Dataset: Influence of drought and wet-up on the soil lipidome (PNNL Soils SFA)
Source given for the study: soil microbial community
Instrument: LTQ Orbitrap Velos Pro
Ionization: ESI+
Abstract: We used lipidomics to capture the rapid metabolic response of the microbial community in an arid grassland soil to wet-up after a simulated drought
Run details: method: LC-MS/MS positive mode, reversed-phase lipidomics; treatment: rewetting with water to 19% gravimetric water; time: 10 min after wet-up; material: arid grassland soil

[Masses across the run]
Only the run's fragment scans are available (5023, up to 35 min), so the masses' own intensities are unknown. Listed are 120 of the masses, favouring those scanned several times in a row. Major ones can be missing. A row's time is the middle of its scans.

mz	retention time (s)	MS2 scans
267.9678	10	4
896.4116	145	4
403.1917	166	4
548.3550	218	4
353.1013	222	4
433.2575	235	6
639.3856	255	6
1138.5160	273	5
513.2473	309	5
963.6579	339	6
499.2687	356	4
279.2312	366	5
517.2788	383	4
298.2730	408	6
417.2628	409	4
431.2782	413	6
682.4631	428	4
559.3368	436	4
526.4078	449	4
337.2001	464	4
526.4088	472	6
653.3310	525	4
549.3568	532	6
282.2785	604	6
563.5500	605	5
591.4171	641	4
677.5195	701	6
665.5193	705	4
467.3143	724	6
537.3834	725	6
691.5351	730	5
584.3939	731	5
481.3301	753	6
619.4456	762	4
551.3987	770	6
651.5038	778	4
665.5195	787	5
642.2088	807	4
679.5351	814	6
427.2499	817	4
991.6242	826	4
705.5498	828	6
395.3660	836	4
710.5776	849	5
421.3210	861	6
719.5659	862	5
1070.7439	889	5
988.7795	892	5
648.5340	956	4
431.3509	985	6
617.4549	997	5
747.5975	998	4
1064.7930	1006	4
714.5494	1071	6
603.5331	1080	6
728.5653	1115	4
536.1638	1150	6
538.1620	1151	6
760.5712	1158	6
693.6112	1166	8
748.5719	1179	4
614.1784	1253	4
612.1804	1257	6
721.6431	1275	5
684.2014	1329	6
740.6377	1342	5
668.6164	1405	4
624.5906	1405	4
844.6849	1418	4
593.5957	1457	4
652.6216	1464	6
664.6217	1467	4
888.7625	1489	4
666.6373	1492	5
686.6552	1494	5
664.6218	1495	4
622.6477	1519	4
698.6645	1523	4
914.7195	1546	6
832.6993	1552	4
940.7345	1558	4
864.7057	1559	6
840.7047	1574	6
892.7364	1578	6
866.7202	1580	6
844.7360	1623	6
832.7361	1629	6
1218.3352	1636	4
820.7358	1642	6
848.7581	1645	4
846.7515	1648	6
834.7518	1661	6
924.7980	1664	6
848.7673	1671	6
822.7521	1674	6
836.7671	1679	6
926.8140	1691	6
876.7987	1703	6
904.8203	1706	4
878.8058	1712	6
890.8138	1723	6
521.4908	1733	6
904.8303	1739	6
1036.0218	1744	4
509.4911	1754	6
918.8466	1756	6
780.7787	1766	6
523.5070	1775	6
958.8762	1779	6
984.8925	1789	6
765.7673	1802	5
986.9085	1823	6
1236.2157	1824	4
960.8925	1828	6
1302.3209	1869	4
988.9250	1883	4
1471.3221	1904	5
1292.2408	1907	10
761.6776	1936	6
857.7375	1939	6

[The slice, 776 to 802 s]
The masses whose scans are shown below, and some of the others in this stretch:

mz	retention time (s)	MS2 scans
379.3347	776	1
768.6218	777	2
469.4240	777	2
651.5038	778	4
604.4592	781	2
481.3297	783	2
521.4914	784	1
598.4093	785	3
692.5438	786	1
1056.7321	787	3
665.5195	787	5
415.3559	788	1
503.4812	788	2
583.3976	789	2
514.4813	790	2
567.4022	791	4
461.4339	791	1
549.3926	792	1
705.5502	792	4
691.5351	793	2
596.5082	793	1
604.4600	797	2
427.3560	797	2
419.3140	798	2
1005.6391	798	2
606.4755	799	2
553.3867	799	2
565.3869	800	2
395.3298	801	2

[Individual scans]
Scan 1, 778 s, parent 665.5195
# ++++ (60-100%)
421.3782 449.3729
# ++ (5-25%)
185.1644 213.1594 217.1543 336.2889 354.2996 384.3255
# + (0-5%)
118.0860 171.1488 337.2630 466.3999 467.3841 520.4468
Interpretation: Ion formula probably C37H69N4O6+.
Peak formulas, by exact mass: 467.3841 C27H51N2O4+ | 449.3729 C27H49N2O3+ | 421.3782 C26H49N2O2+ | 384.3255 C26H42NO+ | 354.2996 C21H40NO3+ | 337.2630 C23H33N2+ | 336.2889 C21H38NO2+ | 217.1543 C10H21N2O3+ | 213.1594 C11H21N2O2+ | 185.1644 C10H21N2O+

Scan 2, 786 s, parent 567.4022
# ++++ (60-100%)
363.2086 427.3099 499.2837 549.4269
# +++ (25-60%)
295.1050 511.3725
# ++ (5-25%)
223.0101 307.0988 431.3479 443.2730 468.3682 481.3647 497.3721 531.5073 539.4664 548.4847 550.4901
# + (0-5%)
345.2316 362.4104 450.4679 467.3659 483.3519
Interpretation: Ion formula C36H55O5+; adduct and structure open. This scan alone may not settle the call. Some main peaks are unassigned, so the spectrum may be mixed.

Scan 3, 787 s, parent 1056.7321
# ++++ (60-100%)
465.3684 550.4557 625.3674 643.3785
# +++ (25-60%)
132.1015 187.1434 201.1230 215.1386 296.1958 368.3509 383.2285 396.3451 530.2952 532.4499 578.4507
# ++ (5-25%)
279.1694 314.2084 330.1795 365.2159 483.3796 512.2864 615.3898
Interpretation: By mass alone: 132.1015 C6H14NO2+. Formula: undetermined. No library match.

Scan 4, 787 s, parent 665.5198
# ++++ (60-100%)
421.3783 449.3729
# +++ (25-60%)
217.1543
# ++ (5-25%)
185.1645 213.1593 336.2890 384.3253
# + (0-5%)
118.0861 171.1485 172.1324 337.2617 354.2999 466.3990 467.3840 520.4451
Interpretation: Ion formula probably C37H69N4O6+.
Peak formulas, by exact mass: 449.3729 C27H49N2O3+ | 421.3783 C26H49N2O2+ | 384.3253 C26H42NO+ | 354.2999 C21H40NO3+ | 336.2890 C21H38NO2+ | 217.1543 C10H21N2O3+ | 213.1593 C11H21N2O2+ | 185.1645 C10H21N2O+

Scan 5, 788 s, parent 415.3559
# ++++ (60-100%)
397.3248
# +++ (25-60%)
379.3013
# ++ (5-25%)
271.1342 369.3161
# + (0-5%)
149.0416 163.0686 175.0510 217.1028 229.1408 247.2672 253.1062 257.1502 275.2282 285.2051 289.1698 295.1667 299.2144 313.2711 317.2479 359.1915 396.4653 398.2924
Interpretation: Ion formula probably C28H47O2+. This scan alone may not settle the call. Some main peaks are unassigned, so the spectrum may be mixed.

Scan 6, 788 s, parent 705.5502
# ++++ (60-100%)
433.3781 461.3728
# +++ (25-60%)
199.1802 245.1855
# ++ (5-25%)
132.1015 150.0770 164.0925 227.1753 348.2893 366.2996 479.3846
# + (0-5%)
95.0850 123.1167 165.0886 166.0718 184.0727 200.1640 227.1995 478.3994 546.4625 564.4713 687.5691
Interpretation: By mass alone: 164.0925 C7H10N5+, 150.0770 C6H8N5+, 132.1015 C6H14NO2+. Formula: undetermined. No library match.

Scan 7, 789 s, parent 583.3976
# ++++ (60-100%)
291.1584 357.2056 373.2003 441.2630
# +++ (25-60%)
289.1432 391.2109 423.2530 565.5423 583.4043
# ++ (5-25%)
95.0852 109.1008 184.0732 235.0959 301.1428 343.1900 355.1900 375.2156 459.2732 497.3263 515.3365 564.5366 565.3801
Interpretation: Precursor loses C5H8 to 515.3365. Candidate ion formulas, none certain: C36H55O6+ 0.58. If C36H55O6+: peaks explained: 515.3365 C31H47O6+, 497.3263 C31H45O5+, 459.2732 C27H39O6+, 441.2630 C27H37O5+, 423.2530 C27H35O4+, 391.2109 C22H31O6+, 375.2156 C22H31O5+, 373.2003 C22H29O5+, 357.2056 C22H29O4+, 355.1900 C22H27O4+, 343.1900 C21H27O4+, 301.1428 C18H21O4+, 291.1584 C17H23O4+, 289.1432 C17H21O4+, 235.0959 C13H15O4+, 109.1008 C8H13+, 95.0852 C7H11+. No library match.

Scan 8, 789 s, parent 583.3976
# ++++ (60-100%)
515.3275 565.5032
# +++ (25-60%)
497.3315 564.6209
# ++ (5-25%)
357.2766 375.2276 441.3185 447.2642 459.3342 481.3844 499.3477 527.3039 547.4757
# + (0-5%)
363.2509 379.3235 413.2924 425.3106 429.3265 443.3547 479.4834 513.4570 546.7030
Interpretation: Ion formula C36H55O6+; adduct and structure open. This scan alone may not settle the call. Some main peaks are unassigned, so the spectrum may be mixed.

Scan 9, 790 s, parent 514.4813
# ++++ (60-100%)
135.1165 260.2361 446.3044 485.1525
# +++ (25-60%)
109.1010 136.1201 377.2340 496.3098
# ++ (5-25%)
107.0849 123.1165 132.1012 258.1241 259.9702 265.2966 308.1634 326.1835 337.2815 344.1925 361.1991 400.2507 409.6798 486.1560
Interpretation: Ion formula probably C31H64NO4+.

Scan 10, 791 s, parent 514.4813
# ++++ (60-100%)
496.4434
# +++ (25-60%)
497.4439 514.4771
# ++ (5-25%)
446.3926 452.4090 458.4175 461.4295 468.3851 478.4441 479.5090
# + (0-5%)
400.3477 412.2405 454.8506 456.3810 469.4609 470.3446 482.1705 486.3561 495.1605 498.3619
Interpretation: Ion formula probably C31H64NO4+. This scan alone may not settle the call. Some main peaks are unassigned, so the spectrum may be mixed.

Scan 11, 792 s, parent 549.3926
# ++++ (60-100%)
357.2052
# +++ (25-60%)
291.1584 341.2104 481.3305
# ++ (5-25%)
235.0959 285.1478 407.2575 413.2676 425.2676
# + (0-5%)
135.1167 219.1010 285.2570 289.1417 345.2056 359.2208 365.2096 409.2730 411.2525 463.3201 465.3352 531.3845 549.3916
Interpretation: Ion formula probably C36H53O4+. Class: Prenol lipids.
Peak formulas, by exact mass: 549.3916 C36H53O4+ precursor | 481.3305 C31H45O4+ (loss of C5H8) | 465.3352 C31H45O3+ (loss of C5H8O) | 425.2676 C27H37O4+ | 413.2676 C26H37O4+ | 407.2575 C27H35O3+ | 357.2052 C22H29O4+ | 341.2104 C22H29O3+ | 291.1584 C17H23O4+ | 285.1478 C18H21O3+ | 235.0959 C13H15O4+

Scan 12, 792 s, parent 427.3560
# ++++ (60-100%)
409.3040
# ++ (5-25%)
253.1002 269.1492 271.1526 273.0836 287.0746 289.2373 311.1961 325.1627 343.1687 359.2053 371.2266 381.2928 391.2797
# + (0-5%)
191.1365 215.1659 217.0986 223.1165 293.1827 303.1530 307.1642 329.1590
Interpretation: Ion formula C29H47O2+; adduct and structure open. This scan alone may not settle the call. Some main peaks are unassigned, so the spectrum may be mixed.

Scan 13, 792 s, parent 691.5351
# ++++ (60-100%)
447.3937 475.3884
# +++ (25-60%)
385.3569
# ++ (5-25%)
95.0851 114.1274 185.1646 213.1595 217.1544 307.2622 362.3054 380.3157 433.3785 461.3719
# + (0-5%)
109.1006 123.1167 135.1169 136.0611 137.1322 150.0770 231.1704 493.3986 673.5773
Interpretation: By mass alone: 114.1274 C7H16N+, 95.0851 C7H11+. Candidate ion formulas, none certain: C39H71N4O6+ 0.25; C37H76N2O7P+ 0.20. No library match.

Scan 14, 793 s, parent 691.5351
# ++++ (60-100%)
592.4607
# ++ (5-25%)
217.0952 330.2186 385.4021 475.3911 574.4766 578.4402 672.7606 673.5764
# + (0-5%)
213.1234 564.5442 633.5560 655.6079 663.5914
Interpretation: Candidate ion formulas, none certain: C37H76N2O7P+ 0.66. If right, neutral C37H75N2O7P, [M+H]+. If C37H76N2O7P+: fragments: 475.3911 C27H56O4P+, 385.4021 C25H53O2+, 330.2186 C17H33NO3P+, 217.0952 C5H18N2O5P+. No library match.

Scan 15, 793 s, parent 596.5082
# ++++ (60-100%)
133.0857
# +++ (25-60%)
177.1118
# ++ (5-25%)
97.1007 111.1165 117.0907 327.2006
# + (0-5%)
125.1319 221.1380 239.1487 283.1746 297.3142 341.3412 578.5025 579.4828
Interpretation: [M+NH4]+ of C32H66O8; a weak lead is CCCCCCCCCCCCCCCCCCOCCOCCOCCOCCOCCOCCOCCO or something close to it. Class: Organooxygen compounds.
Peak formulas, by exact mass: 579.4828 C32H67O8+ (loss of NH3) | 327.2006 C14H31O8+ | 283.1746 C12H27O7+ | 117.0907 C6H13O2+ | 111.1165 C8H15+ | 97.1007 C7H13+

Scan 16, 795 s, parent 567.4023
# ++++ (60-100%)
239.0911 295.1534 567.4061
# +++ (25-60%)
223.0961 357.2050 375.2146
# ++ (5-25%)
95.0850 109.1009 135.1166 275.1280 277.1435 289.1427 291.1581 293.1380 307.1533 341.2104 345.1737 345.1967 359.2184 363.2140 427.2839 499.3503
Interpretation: [M+H]+ of C36H54O5; a weak lead is Furoadhyperforin B, CCC(C)C(=O)C12C(=O)C3=C(OC(C(C)(C)O)C3)C(CC=C(C)C)(CC(CC=C(C)C)C1(C)CCC=C(C)C)C2=O or something close to it. This scan alone may not settle the call.
Peak formulas, by exact mass: 567.4061 C36H55O5+ precursor | 427.2839 C27H39O4+ | 375.2146 C22H31O5+ | 363.2140 C21H31O5+ | 357.2050 C22H29O4+ | 341.2104 C22H29O3+ | 307.1533 C17H23O5+ | 295.1534 C16H23O5+ | 293.1380 C16H21O5+ | 291.1581 C17H23O4+ | 289.1427 C17H21O4+ | 277.1435 C16H21O4+ | 275.1280 C16H19O4+ | 239.0911 C12H15O5+ | 223.0961 C12H15O4+ | 135.1166 C10H15+ | 109.1009 C8H13+ | 95.0850 C7H11+

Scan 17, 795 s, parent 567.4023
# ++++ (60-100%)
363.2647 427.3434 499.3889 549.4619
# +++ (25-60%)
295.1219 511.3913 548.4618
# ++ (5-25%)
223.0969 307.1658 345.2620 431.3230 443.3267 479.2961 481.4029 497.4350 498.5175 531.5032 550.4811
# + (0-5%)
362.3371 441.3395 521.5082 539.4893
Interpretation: Ion formula C36H55O5+; adduct and structure open. This scan alone may not settle the call.

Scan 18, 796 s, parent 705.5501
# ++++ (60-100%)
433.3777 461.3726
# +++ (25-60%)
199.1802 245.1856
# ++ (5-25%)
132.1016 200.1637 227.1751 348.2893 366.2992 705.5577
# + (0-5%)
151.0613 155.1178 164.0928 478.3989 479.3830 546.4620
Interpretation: Candidate ion formulas, none certain: C38H78N2O7P+ 0.79; C40H73N4O6+ 0.10. If right, neutral C38H77N2O7P, [M+H]+. If C38H78N2O7P+: assigned ions: 479.3830 C26H56O5P+, 461.3726 C26H54O4P+, 433.3777 C25H54O3P+, 366.2992 C22H40NO3+, 348.2893 C22H38NO2+, 245.1856 C12H25N2O3+, 227.1751 C12H23N2O2+, 200.1637 C11H22NO2+, 199.1802 C11H23N2O+, 132.1016 C6H14NO2+. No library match.

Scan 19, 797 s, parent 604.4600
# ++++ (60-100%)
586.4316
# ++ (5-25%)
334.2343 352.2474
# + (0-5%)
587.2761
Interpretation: Ion formula C33H66NO6S+; adduct and structure open. This scan alone may not settle the call.

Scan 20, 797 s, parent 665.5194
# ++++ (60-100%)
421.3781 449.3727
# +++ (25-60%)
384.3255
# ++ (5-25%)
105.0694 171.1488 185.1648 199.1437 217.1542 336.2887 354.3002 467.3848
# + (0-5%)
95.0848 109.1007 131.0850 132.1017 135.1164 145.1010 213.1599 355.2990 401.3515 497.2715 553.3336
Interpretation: Ion formula probably C37H69N4O6+.
Peak formulas, by exact mass: 467.3848 C27H51N2O4+ | 449.3727 C27H49N2O3+ | 421.3781 C26H49N2O2+ | 401.3515 C26H45N2O+ | 384.3255 C26H42NO+ | 355.2990 C25H39O+ | 354.3002 C21H40NO3+ | 336.2887 C21H38NO2+ | 217.1542 C10H21N2O3+ | 199.1437 C10H19N2O2+ | 185.1648 C10H21N2O+ | 171.1488 C9H19N2O+ | 132.1017 C6H14NO2+ | 109.1007 C8H13+ | 105.0694 C8H9+

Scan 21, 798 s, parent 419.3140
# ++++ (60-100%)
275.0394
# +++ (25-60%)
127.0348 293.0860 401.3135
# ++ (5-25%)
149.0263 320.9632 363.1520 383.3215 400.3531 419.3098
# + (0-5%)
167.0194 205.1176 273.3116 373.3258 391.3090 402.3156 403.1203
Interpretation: Ion formula C26H43O4+; adduct and structure open. This scan alone may not settle the call. Some main peaks are unassigned, so the spectrum may be mixed.

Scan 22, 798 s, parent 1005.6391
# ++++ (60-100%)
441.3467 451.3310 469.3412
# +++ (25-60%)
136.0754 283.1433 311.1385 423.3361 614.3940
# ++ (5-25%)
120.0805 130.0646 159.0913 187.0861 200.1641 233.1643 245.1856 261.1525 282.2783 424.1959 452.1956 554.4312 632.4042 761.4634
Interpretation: By mass alone: 159.0913 C10H11N2+, 136.0754 C8H10NO+, 130.0646 C9H8N+, 120.0805 C8H10N+. Possible markers: 159.0913 (tryptophan immonium), 136.0754 (tyrosine immonium). Formula: undetermined. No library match.

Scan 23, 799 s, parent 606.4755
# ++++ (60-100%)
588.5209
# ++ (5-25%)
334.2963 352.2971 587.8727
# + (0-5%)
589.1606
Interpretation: Ion formula C33H68NO6S+; adduct and structure open. This scan alone may not settle the call. Some main peaks are unassigned, so the spectrum may be mixed.

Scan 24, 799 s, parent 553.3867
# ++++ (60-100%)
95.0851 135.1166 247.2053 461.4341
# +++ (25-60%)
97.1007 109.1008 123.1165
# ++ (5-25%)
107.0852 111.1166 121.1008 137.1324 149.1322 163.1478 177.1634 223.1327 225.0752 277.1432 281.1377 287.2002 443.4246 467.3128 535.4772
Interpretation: C35H53O5+; most likely C35H52O5 as [M+H]+. No structure assigned.
Peak formulas, by exact mass: 467.3128 C30H43O4+ (loss of C5H10O) | 287.2002 C19H27O2+ | 281.1377 C15H21O5+ | 277.1432 C16H21O4+ | 247.2053 C17H27O+ | 225.0752 C11H13O5+ | 223.1327 C13H19O3+ | 177.1634 C13H21+ | 163.1478 C12H19+ | 149.1322 C11H17+ | 137.1324 C10H17+ | 135.1166 C10H15+ | 123.1165 C9H15+ | 121.1008 C9H13+ | 111.1166 C8H15+ | 109.1008 C8H13+ | 107.0852 C8H11+ | 97.1007 C7H13+ | 95.0851 C7H11+

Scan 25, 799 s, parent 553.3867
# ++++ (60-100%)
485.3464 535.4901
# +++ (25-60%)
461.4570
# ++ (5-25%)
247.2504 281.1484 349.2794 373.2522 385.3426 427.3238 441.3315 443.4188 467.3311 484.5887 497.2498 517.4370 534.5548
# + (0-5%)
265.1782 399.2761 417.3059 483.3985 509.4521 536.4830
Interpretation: Ion formula C35H53O5+; adduct and structure open. This scan alone may not settle the call. Some main peaks are unassigned, so the spectrum may be mixed.

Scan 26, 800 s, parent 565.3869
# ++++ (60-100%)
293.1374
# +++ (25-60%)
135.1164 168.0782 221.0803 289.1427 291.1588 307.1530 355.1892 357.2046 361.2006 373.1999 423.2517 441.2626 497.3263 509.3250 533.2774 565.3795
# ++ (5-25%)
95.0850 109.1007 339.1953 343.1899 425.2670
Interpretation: C36H53O5+; most likely C36H52O5 as [M+H]+. No structure assigned. Class: Prenol lipids.
Peak formulas, by exact mass: 509.3250 C32H45O5+ (loss of C4H8) | 497.3263 C31H45O5+ (loss of C5H8) | 441.2626 C27H37O5+ | 425.2670 C27H37O4+ | 423.2517 C27H35O4+ | 373.1999 C22H29O5+ | 361.2006 C21H29O5+ | 357.2046 C22H29O4+ | 355.1892 C22H27O4+ | 343.1899 C21H27O4+ | 339.1953 C22H27O3+ | 307.1530 C17H23O5+ | 293.1374 C16H21O5+ | 291.1588 C17H23O4+ | 289.1427 C17H21O4+ | 221.0803 C12H13O4+ | 168.0782 C9H12O3+• | 135.1164 C10H15+ | 109.1007 C8H13+ | 95.0850 C7H11+
Structure candidates for C36H52O5 [M+H]+, most likely first: CCC(C)C(=O)C12C(=O)C3=C(OC(C)(C)C4OC34)C(CC=C(C)C)(CC(CC=C(C)C)C1(C)CCC=C(C)C)C2=O (in silico) (10%) | CCC(C)C(=O)C12C(=O)C3(CC=C(C)CCC=C(C)C)CC(C(C4OC4(C)C)C(CC=C(C)C)(C3=O)C1=O)C2(C)C (4%) | something else (86%)

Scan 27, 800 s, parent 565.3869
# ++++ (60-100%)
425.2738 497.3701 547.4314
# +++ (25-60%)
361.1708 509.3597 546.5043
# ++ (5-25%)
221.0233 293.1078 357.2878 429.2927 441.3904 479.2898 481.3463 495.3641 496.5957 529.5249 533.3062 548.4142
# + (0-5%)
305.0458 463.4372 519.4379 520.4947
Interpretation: Ion formula probably C36H53O5+. This scan alone may not settle the call. Some main peaks are unassigned, so the spectrum may be mixed.

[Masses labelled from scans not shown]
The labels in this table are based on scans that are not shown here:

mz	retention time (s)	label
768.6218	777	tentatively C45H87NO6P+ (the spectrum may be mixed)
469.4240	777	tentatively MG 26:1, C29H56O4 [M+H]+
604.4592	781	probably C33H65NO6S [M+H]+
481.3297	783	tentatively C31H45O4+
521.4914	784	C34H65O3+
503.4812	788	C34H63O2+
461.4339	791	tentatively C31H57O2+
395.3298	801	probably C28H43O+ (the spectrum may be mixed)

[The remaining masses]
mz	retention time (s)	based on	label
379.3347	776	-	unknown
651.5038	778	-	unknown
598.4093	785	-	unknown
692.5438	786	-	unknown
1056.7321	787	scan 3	unknown
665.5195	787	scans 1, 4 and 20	tentatively C37H69N4O6+
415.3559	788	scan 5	tentatively C28H47O2+ (the spectrum may be mixed)
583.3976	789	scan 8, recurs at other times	probably C36H55O6+ (the spectrum may be mixed) (perhaps background, or a peak's tail)
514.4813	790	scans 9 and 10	tentatively C31H64NO4+
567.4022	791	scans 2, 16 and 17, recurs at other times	tentatively Furoadhyperforin B or an isomer, C36H54O5 [M+H]+ (perhaps background, or a peak's tail)
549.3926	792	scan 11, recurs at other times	tentatively C36H53O4+ (perhaps background, or a peak's tail)
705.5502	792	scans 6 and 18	unknown
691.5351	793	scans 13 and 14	unknown
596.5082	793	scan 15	tentatively CCCCCCCCCCCCCCCCCCOCCOCCOCCOCCOCCOCCOCCO or an isomer, C32H66O8 [M+NH4]+, usually a lab contaminant
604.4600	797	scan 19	probably C33H66NO6S+
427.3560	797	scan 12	probably C29H47O2+ (the spectrum may be mixed)
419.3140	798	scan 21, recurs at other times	probably C26H43O4+ (the spectrum may be mixed) (perhaps background, or a peak's tail)
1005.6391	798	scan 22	unknown
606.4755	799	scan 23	probably C33H68NO6S+ (the spectrum may be mixed)
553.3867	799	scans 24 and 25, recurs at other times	probably C35H52O5 [M+H]+ (perhaps background, or a peak's tail)
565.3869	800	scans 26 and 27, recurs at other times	probably C36H52O5 [M+H]+ (perhaps background, or a peak's tail)